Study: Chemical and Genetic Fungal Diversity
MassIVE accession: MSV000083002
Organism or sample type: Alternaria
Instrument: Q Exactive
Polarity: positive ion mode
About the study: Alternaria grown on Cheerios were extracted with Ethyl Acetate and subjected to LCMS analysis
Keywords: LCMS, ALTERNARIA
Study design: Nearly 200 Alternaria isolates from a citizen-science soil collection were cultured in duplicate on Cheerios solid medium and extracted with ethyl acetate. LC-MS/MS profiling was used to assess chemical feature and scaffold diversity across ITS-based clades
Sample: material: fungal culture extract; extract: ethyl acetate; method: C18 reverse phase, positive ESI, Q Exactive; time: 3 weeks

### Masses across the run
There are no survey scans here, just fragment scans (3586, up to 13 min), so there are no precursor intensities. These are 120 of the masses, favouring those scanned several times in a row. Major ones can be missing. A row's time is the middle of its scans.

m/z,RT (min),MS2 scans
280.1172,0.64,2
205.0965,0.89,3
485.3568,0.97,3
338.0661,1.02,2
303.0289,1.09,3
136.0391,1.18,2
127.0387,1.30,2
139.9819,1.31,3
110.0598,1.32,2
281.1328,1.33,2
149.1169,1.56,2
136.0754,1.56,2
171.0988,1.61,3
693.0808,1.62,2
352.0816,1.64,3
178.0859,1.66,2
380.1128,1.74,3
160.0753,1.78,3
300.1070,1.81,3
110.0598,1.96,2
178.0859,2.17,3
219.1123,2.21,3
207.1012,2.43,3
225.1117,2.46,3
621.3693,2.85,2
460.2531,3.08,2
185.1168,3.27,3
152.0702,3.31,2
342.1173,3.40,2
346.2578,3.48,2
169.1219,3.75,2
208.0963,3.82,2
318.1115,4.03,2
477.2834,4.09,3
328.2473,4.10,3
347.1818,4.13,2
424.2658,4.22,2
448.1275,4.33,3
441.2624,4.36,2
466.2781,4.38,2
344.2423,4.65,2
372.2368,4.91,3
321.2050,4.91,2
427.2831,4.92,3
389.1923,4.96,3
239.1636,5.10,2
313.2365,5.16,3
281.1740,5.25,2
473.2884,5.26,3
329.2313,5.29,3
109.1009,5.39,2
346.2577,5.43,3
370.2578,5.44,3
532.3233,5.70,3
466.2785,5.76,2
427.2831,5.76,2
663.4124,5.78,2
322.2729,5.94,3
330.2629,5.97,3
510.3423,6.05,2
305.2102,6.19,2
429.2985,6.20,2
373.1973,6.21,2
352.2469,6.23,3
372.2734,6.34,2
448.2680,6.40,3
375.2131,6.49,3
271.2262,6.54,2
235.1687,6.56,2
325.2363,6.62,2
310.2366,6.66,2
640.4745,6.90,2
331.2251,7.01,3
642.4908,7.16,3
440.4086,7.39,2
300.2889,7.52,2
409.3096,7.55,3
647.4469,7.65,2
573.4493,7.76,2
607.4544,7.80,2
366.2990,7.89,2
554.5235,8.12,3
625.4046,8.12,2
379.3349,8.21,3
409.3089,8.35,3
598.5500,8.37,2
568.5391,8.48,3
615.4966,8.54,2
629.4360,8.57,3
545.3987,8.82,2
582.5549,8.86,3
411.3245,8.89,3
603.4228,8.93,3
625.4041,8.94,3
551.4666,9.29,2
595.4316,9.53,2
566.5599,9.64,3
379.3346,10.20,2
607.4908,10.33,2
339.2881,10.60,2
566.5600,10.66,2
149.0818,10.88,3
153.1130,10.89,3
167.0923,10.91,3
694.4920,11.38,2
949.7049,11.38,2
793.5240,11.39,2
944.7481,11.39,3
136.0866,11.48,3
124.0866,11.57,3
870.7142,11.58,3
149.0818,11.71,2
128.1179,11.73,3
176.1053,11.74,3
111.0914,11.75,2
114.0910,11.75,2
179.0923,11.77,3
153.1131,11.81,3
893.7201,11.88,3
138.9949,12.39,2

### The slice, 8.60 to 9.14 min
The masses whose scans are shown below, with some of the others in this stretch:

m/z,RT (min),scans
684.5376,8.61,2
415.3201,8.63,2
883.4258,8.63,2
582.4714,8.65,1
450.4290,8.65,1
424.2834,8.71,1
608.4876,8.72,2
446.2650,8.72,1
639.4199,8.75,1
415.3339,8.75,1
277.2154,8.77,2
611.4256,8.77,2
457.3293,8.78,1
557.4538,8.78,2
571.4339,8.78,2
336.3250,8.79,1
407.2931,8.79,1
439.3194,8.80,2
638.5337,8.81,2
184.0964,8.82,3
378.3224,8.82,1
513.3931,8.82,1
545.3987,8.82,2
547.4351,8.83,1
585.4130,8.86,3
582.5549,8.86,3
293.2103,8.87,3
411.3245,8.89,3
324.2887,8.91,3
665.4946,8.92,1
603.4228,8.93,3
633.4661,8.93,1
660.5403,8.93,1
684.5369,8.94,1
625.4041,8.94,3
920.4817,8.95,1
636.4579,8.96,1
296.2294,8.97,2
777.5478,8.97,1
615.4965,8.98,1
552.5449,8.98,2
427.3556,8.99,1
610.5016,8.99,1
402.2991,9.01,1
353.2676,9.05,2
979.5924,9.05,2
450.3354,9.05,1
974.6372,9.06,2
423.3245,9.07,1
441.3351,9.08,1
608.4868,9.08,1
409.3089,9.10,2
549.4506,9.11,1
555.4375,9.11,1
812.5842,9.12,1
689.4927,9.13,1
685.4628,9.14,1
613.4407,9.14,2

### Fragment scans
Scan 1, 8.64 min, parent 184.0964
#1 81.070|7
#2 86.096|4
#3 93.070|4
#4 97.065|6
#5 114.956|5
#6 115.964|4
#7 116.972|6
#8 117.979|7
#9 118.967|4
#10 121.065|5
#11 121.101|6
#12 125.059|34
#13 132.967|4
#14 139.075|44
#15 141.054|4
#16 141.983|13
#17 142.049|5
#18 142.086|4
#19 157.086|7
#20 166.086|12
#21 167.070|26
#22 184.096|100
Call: Composition C9H14NO3+; not identified further.
Peak formulas, by exact mass: 81.070: C6H9+ (loss of C3H5NO3); 86.096: C5H12N+ (loss of C4H2O3); 93.070: C7H9+ (loss of C2H5NO3); 97.065: C6H9O+ (loss of C3H5NO2); 121.065: C8H9O+ (loss of CH5NO2); 125.059: C7H9O2+ (loss of C2H5NO); 139.075: C8H11O2+ (loss of CH3NO); 141.054: C7H9O3+ (loss of C2H5N); 142.049: C6H8NO3+ (loss of C3H6); 142.086: C7H12NO2+ (loss of C2H2O); 157.086: C8H13O3+ (loss of HCN); 166.086: C9H12NO2+ (loss of H2O); 167.070: C9H11O3+ (loss of NH3); 184.096: C9H14NO3+ precursor

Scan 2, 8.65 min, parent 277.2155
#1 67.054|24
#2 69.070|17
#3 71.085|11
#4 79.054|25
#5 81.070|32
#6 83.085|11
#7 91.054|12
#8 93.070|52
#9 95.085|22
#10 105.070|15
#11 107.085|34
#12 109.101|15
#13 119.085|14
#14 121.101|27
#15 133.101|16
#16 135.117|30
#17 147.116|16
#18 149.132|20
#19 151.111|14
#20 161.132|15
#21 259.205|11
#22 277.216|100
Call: Composition C18H29O2+; not identified further.
Peak formulas, by exact mass: 67.054: C5H7+; 69.070: C5H9+; 71.085: C5H11+; 79.054: C6H7+ (loss of C12H22O2); 81.070: C6H9+ (loss of C12H20O2); 83.085: C6H11+ (loss of C12H18O2); 91.054: C7H7+ (loss of C11H22O2); 93.070: C7H9+ (loss of C11H20O2); 95.085: C7H11+ (loss of C11H18O2); 105.070: C8H9+ (loss of C10H20O2); 107.085: C8H11+ (loss of C10H18O2); 109.101: C8H13+ (loss of C10H16O2); 119.085: C9H11+ (loss of C9H18O2); 135.117: C10H15+ (loss of C8H14O2); 147.116: C11H15+ (loss of C7H14O2); 149.132: C11H17+ (loss of C7H12O2); 151.111: C10H15O+ (loss of C8H14O); 161.132: C12H17+ (loss of C6H12O2); 259.205: C18H27O+ (loss of H2O); 277.216: C18H29O2+ precursor

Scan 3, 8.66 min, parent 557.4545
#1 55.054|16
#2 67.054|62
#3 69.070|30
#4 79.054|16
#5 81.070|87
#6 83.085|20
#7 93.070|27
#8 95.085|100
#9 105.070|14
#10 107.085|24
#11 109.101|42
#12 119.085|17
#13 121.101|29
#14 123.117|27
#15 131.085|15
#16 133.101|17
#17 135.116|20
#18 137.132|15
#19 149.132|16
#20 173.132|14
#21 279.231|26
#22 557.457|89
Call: Composition C36H61O4+; not identified further. Class: Fatty Acyls.
Peak formulas, by exact mass: 55.054: C4H7+; 67.054: C5H7+; 69.070: C5H9+; 79.054: C6H7+; 81.070: C6H9+; 83.085: C6H11+; 93.070: C7H9+; 95.085: C7H11+; 105.070: C8H9+; 107.085: C8H11+; 109.101: C8H13+; 119.085: C9H11+; 123.117: C9H15+; 131.085: C10H11+; 135.116: C10H15+; 137.132: C10H17+; 149.132: C11H17+; 173.132: C13H17+; 279.231: C18H31O2+; 557.457: C36H61O4+ precursor

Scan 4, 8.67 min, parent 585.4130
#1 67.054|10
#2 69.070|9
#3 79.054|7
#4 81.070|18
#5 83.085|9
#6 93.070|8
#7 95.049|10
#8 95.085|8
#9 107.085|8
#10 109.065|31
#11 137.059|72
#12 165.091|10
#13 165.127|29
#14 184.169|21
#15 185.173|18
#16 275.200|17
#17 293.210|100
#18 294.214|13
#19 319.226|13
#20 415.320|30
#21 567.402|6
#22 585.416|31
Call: Composition C36H57O6+; not identified further.
Peak formulas, by exact mass: 67.054: C5H7+; 69.070: C5H9+; 79.054: C6H7+; 81.070: C6H9+; 83.085: C6H11+; 93.070: C7H9+; 95.049: C6H7O+; 95.085: C7H11+; 107.085: C8H11+; 109.065: C7H9O+; 137.059: C8H9O2+; 165.091: C10H13O2+; 165.127: C11H17O+; 275.200: C18H27O2+; 293.210: C18H29O3+; 319.226: C20H31O3+; 415.320: C27H43O3+ (loss of C9H14O3); 567.402: C36H55O5+ (loss of H2O); 585.416: C36H57O6+ precursor

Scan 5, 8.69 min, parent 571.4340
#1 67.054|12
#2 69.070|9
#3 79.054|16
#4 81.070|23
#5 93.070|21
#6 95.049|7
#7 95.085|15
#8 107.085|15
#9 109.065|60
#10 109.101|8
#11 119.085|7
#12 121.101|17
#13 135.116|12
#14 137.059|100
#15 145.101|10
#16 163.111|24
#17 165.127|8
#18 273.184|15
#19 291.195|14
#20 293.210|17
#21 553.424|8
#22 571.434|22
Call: Composition C36H59O5+; not identified further.
Peak formulas, by exact mass: 67.054: C5H7+; 69.070: C5H9+; 79.054: C6H7+; 81.070: C6H9+; 93.070: C7H9+; 95.049: C6H7O+; 95.085: C7H11+; 107.085: C8H11+; 109.065: C7H9O+; 109.101: C8H13+; 119.085: C9H11+; 135.116: C10H15+; 137.059: C8H9O2+; 145.101: C11H13+; 163.111: C11H15O+; 165.127: C11H17O+; 273.184: C18H25O2+; 291.195: C18H27O3+; 293.210: C18H29O3+; 553.424: C36H57O4+ (loss of H2O); 571.434: C36H59O5+ precursor

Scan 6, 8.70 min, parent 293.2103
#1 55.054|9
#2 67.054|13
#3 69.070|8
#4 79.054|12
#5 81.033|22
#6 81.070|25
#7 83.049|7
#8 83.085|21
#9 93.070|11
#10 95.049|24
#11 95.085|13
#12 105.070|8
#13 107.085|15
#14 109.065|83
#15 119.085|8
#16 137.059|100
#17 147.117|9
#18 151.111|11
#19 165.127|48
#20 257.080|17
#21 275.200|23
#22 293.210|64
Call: Composition C18H29O3+; not identified further.
Peak formulas, by exact mass: 55.054: C4H7+; 67.054: C5H7+; 69.070: C5H9+; 79.054: C6H7+; 81.033: C5H5O+; 81.070: C6H9+; 83.049: C5H7O+; 83.085: C6H11+; 93.070: C7H9+; 95.049: C6H7O+ (loss of C12H22O2); 95.085: C7H11+ (loss of C11H18O3); 105.070: C8H9+ (loss of C10H20O3); 107.085: C8H11+ (loss of C10H18O3); 109.065: C7H9O+ (loss of C11H20O2); 119.085: C9H11+ (loss of C9H18O3); 137.059: C8H9O2+ (loss of C10H20O); 147.117: C11H15+ (loss of C7H14O3); 151.111: C10H15O+ (loss of C8H14O2); 165.127: C11H17O+ (loss of C7H12O2); 275.200: C18H27O2+ (loss of H2O); 293.210: C18H29O3+ precursor

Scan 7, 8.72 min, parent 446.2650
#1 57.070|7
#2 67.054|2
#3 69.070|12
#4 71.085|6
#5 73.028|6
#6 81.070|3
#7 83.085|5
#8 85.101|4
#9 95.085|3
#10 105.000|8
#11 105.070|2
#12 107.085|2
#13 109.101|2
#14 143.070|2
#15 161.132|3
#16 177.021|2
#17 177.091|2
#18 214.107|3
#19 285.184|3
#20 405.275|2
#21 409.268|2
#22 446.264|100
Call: C27H37NNaO3+; most likely C27H37NO3 as [M+Na]+. No structure assigned. This ion alone may not settle the call.
Peak formulas, by exact mass: 57.070: C4H9+; 67.054: C5H7+; 69.070: C5H9+; 71.085: C5H11+; 73.028: C3H5O2+; 81.070: C6H9+; 83.085: C6H11+; 85.101: C6H13+; 95.085: C7H11+; 105.070: C8H9+; 107.085: C8H11+; 109.101: C8H13+; 143.070: C7H11O3+; 161.132: C12H17+; 177.091: C11H13O2+; 285.184: C19H25O2+ (loss of C8H12NNaO); 446.264: C27H37NNaO3+ precursor

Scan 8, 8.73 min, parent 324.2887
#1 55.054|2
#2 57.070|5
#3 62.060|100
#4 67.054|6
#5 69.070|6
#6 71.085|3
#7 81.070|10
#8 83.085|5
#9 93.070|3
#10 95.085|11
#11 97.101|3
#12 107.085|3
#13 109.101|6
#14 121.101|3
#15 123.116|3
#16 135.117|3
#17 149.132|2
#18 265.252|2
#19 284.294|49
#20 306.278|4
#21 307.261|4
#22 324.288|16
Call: Level 3: NAE 18:2 | C20H37NO2 | [M+H]+.
Peak formulas, by exact mass: 57.070: C4H9+; 62.060: C2H8NO+; 67.054: C5H7+; 69.070: C5H9+; 81.070: C6H9+; 83.085: C6H11+; 95.085: C7H11+; 109.101: C8H13+; 324.288: C20H38NO2+ precursor

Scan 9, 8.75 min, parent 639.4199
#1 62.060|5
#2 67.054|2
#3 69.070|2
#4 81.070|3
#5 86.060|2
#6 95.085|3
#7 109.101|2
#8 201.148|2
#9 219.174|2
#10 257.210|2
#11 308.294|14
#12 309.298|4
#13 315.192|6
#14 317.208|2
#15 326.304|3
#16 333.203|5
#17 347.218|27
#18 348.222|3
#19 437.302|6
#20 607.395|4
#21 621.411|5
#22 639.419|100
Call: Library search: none. No formula scored well. Mass differences fit H2O to 621.411, CH4O to 607.395. Low-mass fragments fit 109.101 C8H13+, 95.085 C7H11+, 86.060 C4H8NO+, 81.070 C6H9+, 69.070 C5H9+, 67.054 C5H7+, 62.060 C2H8NO+.

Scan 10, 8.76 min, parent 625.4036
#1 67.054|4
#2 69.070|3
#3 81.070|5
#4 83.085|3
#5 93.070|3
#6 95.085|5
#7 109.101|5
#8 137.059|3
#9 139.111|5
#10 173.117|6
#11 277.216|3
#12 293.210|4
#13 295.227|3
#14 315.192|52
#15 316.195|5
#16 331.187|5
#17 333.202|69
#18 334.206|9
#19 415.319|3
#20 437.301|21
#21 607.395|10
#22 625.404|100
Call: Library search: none. No formula scored well. Mass differences fit H2O to 607.395. Low-mass fragments fit 173.117 C9H17O3+, 139.111 C9H15O+, 109.101 C8H13+, 95.085 C7H11+, 81.070 C6H9+, 67.054 C5H7+.

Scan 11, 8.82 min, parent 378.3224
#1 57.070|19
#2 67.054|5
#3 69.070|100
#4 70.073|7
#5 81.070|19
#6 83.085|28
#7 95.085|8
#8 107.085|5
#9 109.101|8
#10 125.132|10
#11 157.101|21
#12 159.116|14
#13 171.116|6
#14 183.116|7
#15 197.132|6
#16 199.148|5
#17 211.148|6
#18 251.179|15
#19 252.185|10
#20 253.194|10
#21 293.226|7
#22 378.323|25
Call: Best ion formula, uncertain: C28H41+. What was isolated is the M+1 isotope of that ion.

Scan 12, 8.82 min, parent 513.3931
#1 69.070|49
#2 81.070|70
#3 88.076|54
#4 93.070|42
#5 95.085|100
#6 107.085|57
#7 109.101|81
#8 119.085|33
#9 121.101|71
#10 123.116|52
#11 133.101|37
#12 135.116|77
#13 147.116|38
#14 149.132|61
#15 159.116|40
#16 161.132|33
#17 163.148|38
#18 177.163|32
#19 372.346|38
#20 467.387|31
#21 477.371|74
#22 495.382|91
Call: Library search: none. No formula scored well. Mass differences fit H2O to 495.382, CH2O2 to 467.387. Low-mass fragments fit 163.148 C12H19+, 161.132 C12H17+, 159.116 C12H15+, 149.132 C11H17+, 147.116 C11H15+, 135.116 C10H15+, 123.116 C9H15+, 119.085 C9H11+, 109.101 C8H13+, 107.085 C8H11+, 95.085 C7H11+, 93.070 C7H9+, 88.076 C4H10NO+, 81.070 C6H9+, 69.070 C5H9+.

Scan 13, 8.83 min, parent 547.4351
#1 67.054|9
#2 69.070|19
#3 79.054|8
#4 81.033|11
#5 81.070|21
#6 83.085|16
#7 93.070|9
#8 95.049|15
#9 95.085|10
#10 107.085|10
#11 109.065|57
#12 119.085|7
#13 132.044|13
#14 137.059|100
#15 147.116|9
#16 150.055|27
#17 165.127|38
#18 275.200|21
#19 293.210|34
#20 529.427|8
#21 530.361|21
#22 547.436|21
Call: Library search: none. Candidate ion formulas, none certain: C34H59O5+ 0.72. If C34H59O5+: fragments: 293.210 C18H29O3+, 275.200 C18H27O2+, 165.127 C11H17O+, 147.116 C11H15+, 137.059 C8H9O2+, 119.085 C9H11+, 109.065 C7H9O+, 107.085 C8H11+, 95.085 C7H11+, 95.049 C6H7O+, 93.070 C7H9+, 83.085 C6H11+, 81.070 C6H9+, 81.033 C5H5O+, 79.054 C6H7+, 69.070 C5H9+, 67.054 C5H7+.

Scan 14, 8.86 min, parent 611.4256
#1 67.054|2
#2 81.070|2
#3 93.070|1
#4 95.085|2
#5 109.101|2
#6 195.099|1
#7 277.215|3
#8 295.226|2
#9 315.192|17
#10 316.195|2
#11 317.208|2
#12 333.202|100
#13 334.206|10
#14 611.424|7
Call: Best ion formula, uncertain: C36H60NaO6+. A better scan would help confirm this.
Peak formulas, by exact mass: 315.192: C18H28NaO3+; 333.202: C18H30NaO4+; 611.424: C36H60NaO6+ precursor

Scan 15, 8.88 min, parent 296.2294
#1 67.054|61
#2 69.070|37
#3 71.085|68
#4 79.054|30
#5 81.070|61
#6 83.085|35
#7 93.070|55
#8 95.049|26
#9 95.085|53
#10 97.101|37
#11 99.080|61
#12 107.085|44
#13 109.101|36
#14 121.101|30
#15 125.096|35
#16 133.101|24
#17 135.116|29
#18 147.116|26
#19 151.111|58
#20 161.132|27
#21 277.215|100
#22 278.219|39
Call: Composition C18H31O3+; not identified further. What was isolated is the M+1 isotope of that ion.

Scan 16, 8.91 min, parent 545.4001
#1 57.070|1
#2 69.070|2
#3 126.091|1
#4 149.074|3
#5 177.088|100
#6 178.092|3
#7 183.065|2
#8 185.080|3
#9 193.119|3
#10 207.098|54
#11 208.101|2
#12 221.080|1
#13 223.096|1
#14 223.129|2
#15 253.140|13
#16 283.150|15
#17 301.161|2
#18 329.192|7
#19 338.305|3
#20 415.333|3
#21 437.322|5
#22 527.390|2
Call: Best ion formula, uncertain: C28H58NaO8+. This ion alone may not settle the call.
Peak formulas, by exact mass: 329.192: C15H30NaO6+

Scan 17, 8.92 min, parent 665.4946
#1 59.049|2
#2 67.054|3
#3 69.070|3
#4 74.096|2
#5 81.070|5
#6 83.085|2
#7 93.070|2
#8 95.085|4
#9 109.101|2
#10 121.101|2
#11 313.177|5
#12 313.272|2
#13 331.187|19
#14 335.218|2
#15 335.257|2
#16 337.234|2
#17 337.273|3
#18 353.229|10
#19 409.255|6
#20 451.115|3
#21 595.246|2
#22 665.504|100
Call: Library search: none. No formula scored well. Low-mass fragments fit 109.101 C8H13+, 95.085 C7H11+, 93.070 C7H9+, 83.085 C6H11+, 81.070 C6H9+, 74.096 C4H12N+, 69.070 C5H9+, 67.054 C5H7+, 59.049 C3H7O+.

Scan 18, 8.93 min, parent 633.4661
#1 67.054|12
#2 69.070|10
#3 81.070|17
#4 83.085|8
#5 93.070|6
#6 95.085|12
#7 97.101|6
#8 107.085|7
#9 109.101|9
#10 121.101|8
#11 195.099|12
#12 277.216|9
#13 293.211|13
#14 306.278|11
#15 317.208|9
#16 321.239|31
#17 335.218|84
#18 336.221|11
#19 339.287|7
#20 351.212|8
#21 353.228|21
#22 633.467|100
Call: Best ion formula, uncertain: C36H66NaO7+. This ion alone may not settle the call.
Peak formulas, by exact mass: 67.054: C5H7+; 69.070: C5H9+; 81.070: C6H9+; 83.085: C6H11+; 93.070: C7H9+; 95.085: C7H11+; 97.101: C7H13+; 107.085: C8H11+; 109.101: C8H13+; 195.099: C9H16NaO3+; 277.216: C18H29O2+; 293.211: C18H29O3+; 317.208: C18H30NaO3+; 321.239: C18H34NaO3+; 335.218: C18H32NaO4+; 339.287: C19H40NaO3+; 351.212: C18H32NaO5+; 353.228: C18H34NaO5+; 633.467: C36H66NaO7+ precursor

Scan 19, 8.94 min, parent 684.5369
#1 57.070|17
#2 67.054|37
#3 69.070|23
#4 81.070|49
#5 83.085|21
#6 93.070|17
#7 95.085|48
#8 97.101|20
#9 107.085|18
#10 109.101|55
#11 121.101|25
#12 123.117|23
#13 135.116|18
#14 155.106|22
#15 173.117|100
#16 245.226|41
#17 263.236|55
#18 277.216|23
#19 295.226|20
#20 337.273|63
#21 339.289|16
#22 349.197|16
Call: Best ion formula, uncertain: C39H74NO8+. A better scan would help confirm this.
Peak formulas, by exact mass: 57.070: C4H9+; 67.054: C5H7+; 69.070: C5H9+; 81.070: C6H9+; 83.085: C6H11+; 93.070: C7H9+; 95.085: C7H11+; 97.101: C7H13+; 107.085: C8H11+; 109.101: C8H13+; 123.117: C9H15+; 135.116: C10H15+; 155.106: C9H15O2+; 173.117: C9H17O3+; 245.226: C18H29+; 263.236: C18H31O+; 277.216: C18H29O2+; 295.226: C18H31O3+; 337.273: C21H37O3+; 339.289: C21H39O3+

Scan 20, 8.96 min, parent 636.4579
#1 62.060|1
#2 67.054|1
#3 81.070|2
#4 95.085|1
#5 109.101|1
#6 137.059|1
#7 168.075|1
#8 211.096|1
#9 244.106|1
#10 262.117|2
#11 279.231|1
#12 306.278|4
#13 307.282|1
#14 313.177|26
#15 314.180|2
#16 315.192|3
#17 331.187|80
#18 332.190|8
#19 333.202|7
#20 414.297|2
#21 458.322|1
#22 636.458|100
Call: Best ion formula, uncertain: C38H63NNaO5+. This ion alone may not settle the call.
Peak formulas, by exact mass: 306.278: C20H36NO+; 313.177: C18H26NaO3+; 331.187: C18H28NaO4+; 333.202: C18H30NaO4+; 636.458: C38H63NNaO5+ precursor

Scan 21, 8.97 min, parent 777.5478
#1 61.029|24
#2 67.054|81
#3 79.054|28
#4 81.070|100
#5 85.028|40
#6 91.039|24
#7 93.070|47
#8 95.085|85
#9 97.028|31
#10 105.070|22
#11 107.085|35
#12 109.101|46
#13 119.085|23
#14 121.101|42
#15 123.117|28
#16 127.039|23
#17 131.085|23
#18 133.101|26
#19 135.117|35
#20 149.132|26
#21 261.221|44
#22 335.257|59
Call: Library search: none. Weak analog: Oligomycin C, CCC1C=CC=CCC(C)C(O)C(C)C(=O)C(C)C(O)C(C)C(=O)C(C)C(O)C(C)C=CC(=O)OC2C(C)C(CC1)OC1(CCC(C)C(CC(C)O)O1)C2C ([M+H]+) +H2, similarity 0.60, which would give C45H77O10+. No formula scored well. Low-mass fragments fit 149.132 C11H17+, 135.117 C10H15+, 131.085 C10H11+, 127.039 C6H7O3+, 123.117 C9H15+, 119.085 C9H11+, 109.101 C8H13+, 107.085 C8H11+, 105.070 C8H9+, 97.028 C5H5O2+, 95.085 C7H11+, 93.070 C7H9+, 91.039 C3H7O3+, 85.028 C4H5O2+, 81.070 C6H9+, 79.054 C6H7+, 67.054 C5H7+, 61.029 C2H5O2+.

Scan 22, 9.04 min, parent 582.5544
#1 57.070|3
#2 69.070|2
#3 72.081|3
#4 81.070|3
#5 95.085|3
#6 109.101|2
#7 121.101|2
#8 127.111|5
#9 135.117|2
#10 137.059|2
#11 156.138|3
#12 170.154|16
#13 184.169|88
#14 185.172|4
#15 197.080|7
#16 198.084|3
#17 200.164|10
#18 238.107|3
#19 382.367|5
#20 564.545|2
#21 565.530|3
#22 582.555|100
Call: Best ion formula, uncertain: C35H72N3O3+.
Peak formulas, by exact mass: 127.111: C8H15O+; 170.154: C10H20NO+; 184.169: C11H22NO+; 200.164: C11H22NO2+; 382.367: C24H48NO2+; 582.555: C35H72N3O3+ precursor

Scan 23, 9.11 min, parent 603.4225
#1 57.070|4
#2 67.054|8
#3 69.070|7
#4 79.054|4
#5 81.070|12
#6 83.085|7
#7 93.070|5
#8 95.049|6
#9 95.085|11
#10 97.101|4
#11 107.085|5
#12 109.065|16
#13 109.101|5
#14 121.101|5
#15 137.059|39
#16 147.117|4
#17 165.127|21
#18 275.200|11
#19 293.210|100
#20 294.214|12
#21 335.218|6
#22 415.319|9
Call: Best ion formula, uncertain: C36H59O7+.
Peak formulas, by exact mass: 67.054: C5H7+; 69.070: C5H9+; 79.054: C6H7+; 81.070: C6H9+; 83.085: C6H11+; 93.070: C7H9+; 95.049: C6H7O+; 95.085: C7H11+; 107.085: C8H11+; 109.065: C7H9O+; 109.101: C8H13+; 137.059: C8H9O2+; 147.117: C11H15+; 165.127: C11H17O+; 275.200: C18H27O2+; 293.210: C18H29O3+; 415.319: C27H43O3+ (loss of C9H16O4)

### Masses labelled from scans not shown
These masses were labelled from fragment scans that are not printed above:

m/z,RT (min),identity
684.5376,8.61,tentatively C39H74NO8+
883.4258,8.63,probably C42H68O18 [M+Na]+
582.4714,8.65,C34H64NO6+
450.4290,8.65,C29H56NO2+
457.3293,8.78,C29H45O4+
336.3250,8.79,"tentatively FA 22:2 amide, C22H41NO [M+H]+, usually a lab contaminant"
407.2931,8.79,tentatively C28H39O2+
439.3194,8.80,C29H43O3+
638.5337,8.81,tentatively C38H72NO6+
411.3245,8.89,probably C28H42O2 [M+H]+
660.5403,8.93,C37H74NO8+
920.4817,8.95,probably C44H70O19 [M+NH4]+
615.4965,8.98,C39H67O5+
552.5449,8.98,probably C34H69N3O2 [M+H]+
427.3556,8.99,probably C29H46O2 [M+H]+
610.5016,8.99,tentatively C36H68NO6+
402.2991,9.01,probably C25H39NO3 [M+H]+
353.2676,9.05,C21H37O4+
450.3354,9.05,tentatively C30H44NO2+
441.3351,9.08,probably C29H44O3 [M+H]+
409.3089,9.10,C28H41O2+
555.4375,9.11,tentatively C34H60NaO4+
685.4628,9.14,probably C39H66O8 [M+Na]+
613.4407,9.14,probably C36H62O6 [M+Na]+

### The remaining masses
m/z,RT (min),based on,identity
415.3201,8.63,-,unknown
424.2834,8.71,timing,probably [M+H]+ of the molecule that gives 446.2650 (C27H37NO3)
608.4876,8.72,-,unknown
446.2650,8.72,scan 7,probably C27H37NO3 [M+Na]+
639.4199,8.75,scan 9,unknown
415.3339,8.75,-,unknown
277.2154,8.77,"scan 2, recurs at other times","C18H29O2+ (perhaps background, or a peak's tail)"
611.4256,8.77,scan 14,tentatively C36H60NaO6+
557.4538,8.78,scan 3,C36H61O4+
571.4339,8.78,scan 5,C36H59O5+
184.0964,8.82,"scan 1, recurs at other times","C9H14NO3+ (perhaps background, or a peak's tail)"
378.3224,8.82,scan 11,perhaps an isotope peak of C28H41+
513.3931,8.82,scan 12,unknown
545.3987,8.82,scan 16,tentatively C28H58NaO8+
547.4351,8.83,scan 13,unknown
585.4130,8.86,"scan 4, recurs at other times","C36H57O6+ (perhaps background, or a peak's tail)"
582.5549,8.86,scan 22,tentatively C35H72N3O3+
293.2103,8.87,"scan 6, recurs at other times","C18H29O3+ (perhaps background, or a peak's tail)"
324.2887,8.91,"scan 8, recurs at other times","NAE 18:2, C20H37NO2 [M+H]+ (perhaps background, or a peak's tail)"
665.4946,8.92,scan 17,unknown
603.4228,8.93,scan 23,tentatively C36H59O7+
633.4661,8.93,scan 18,tentatively C36H66NaO7+
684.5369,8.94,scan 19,tentatively C39H74NO8+
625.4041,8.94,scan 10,unknown
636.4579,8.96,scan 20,tentatively C38H63NNaO5+
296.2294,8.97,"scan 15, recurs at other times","perhaps an isotope peak of C18H31O3+ (perhaps background, or a peak's tail)"
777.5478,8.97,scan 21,unknown
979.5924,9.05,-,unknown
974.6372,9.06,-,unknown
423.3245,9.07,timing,probably [M+H-H2O]+ of the molecule that gives 441.3351 (C29H44O3)
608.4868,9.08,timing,probably [M+NH4]+ of the molecule that gives 613.4407 (C36H62O6)
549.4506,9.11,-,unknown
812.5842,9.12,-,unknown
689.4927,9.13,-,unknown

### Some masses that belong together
- At 8.72 min, 2 masses probably come from one molecule, C27H37NO3: 446.2650 [M+Na]+ and 424.2834 [M+H]+.
- At 9.08 min, 2 masses probably come from one molecule, C29H44O3: 441.3351 [M+H]+ and 423.3245 [M+H-H2O]+.
- At 9.14 min, 2 masses probably come from one molecule, C36H62O6: 613.4407 [M+Na]+ and 608.4868 [M+NH4]+.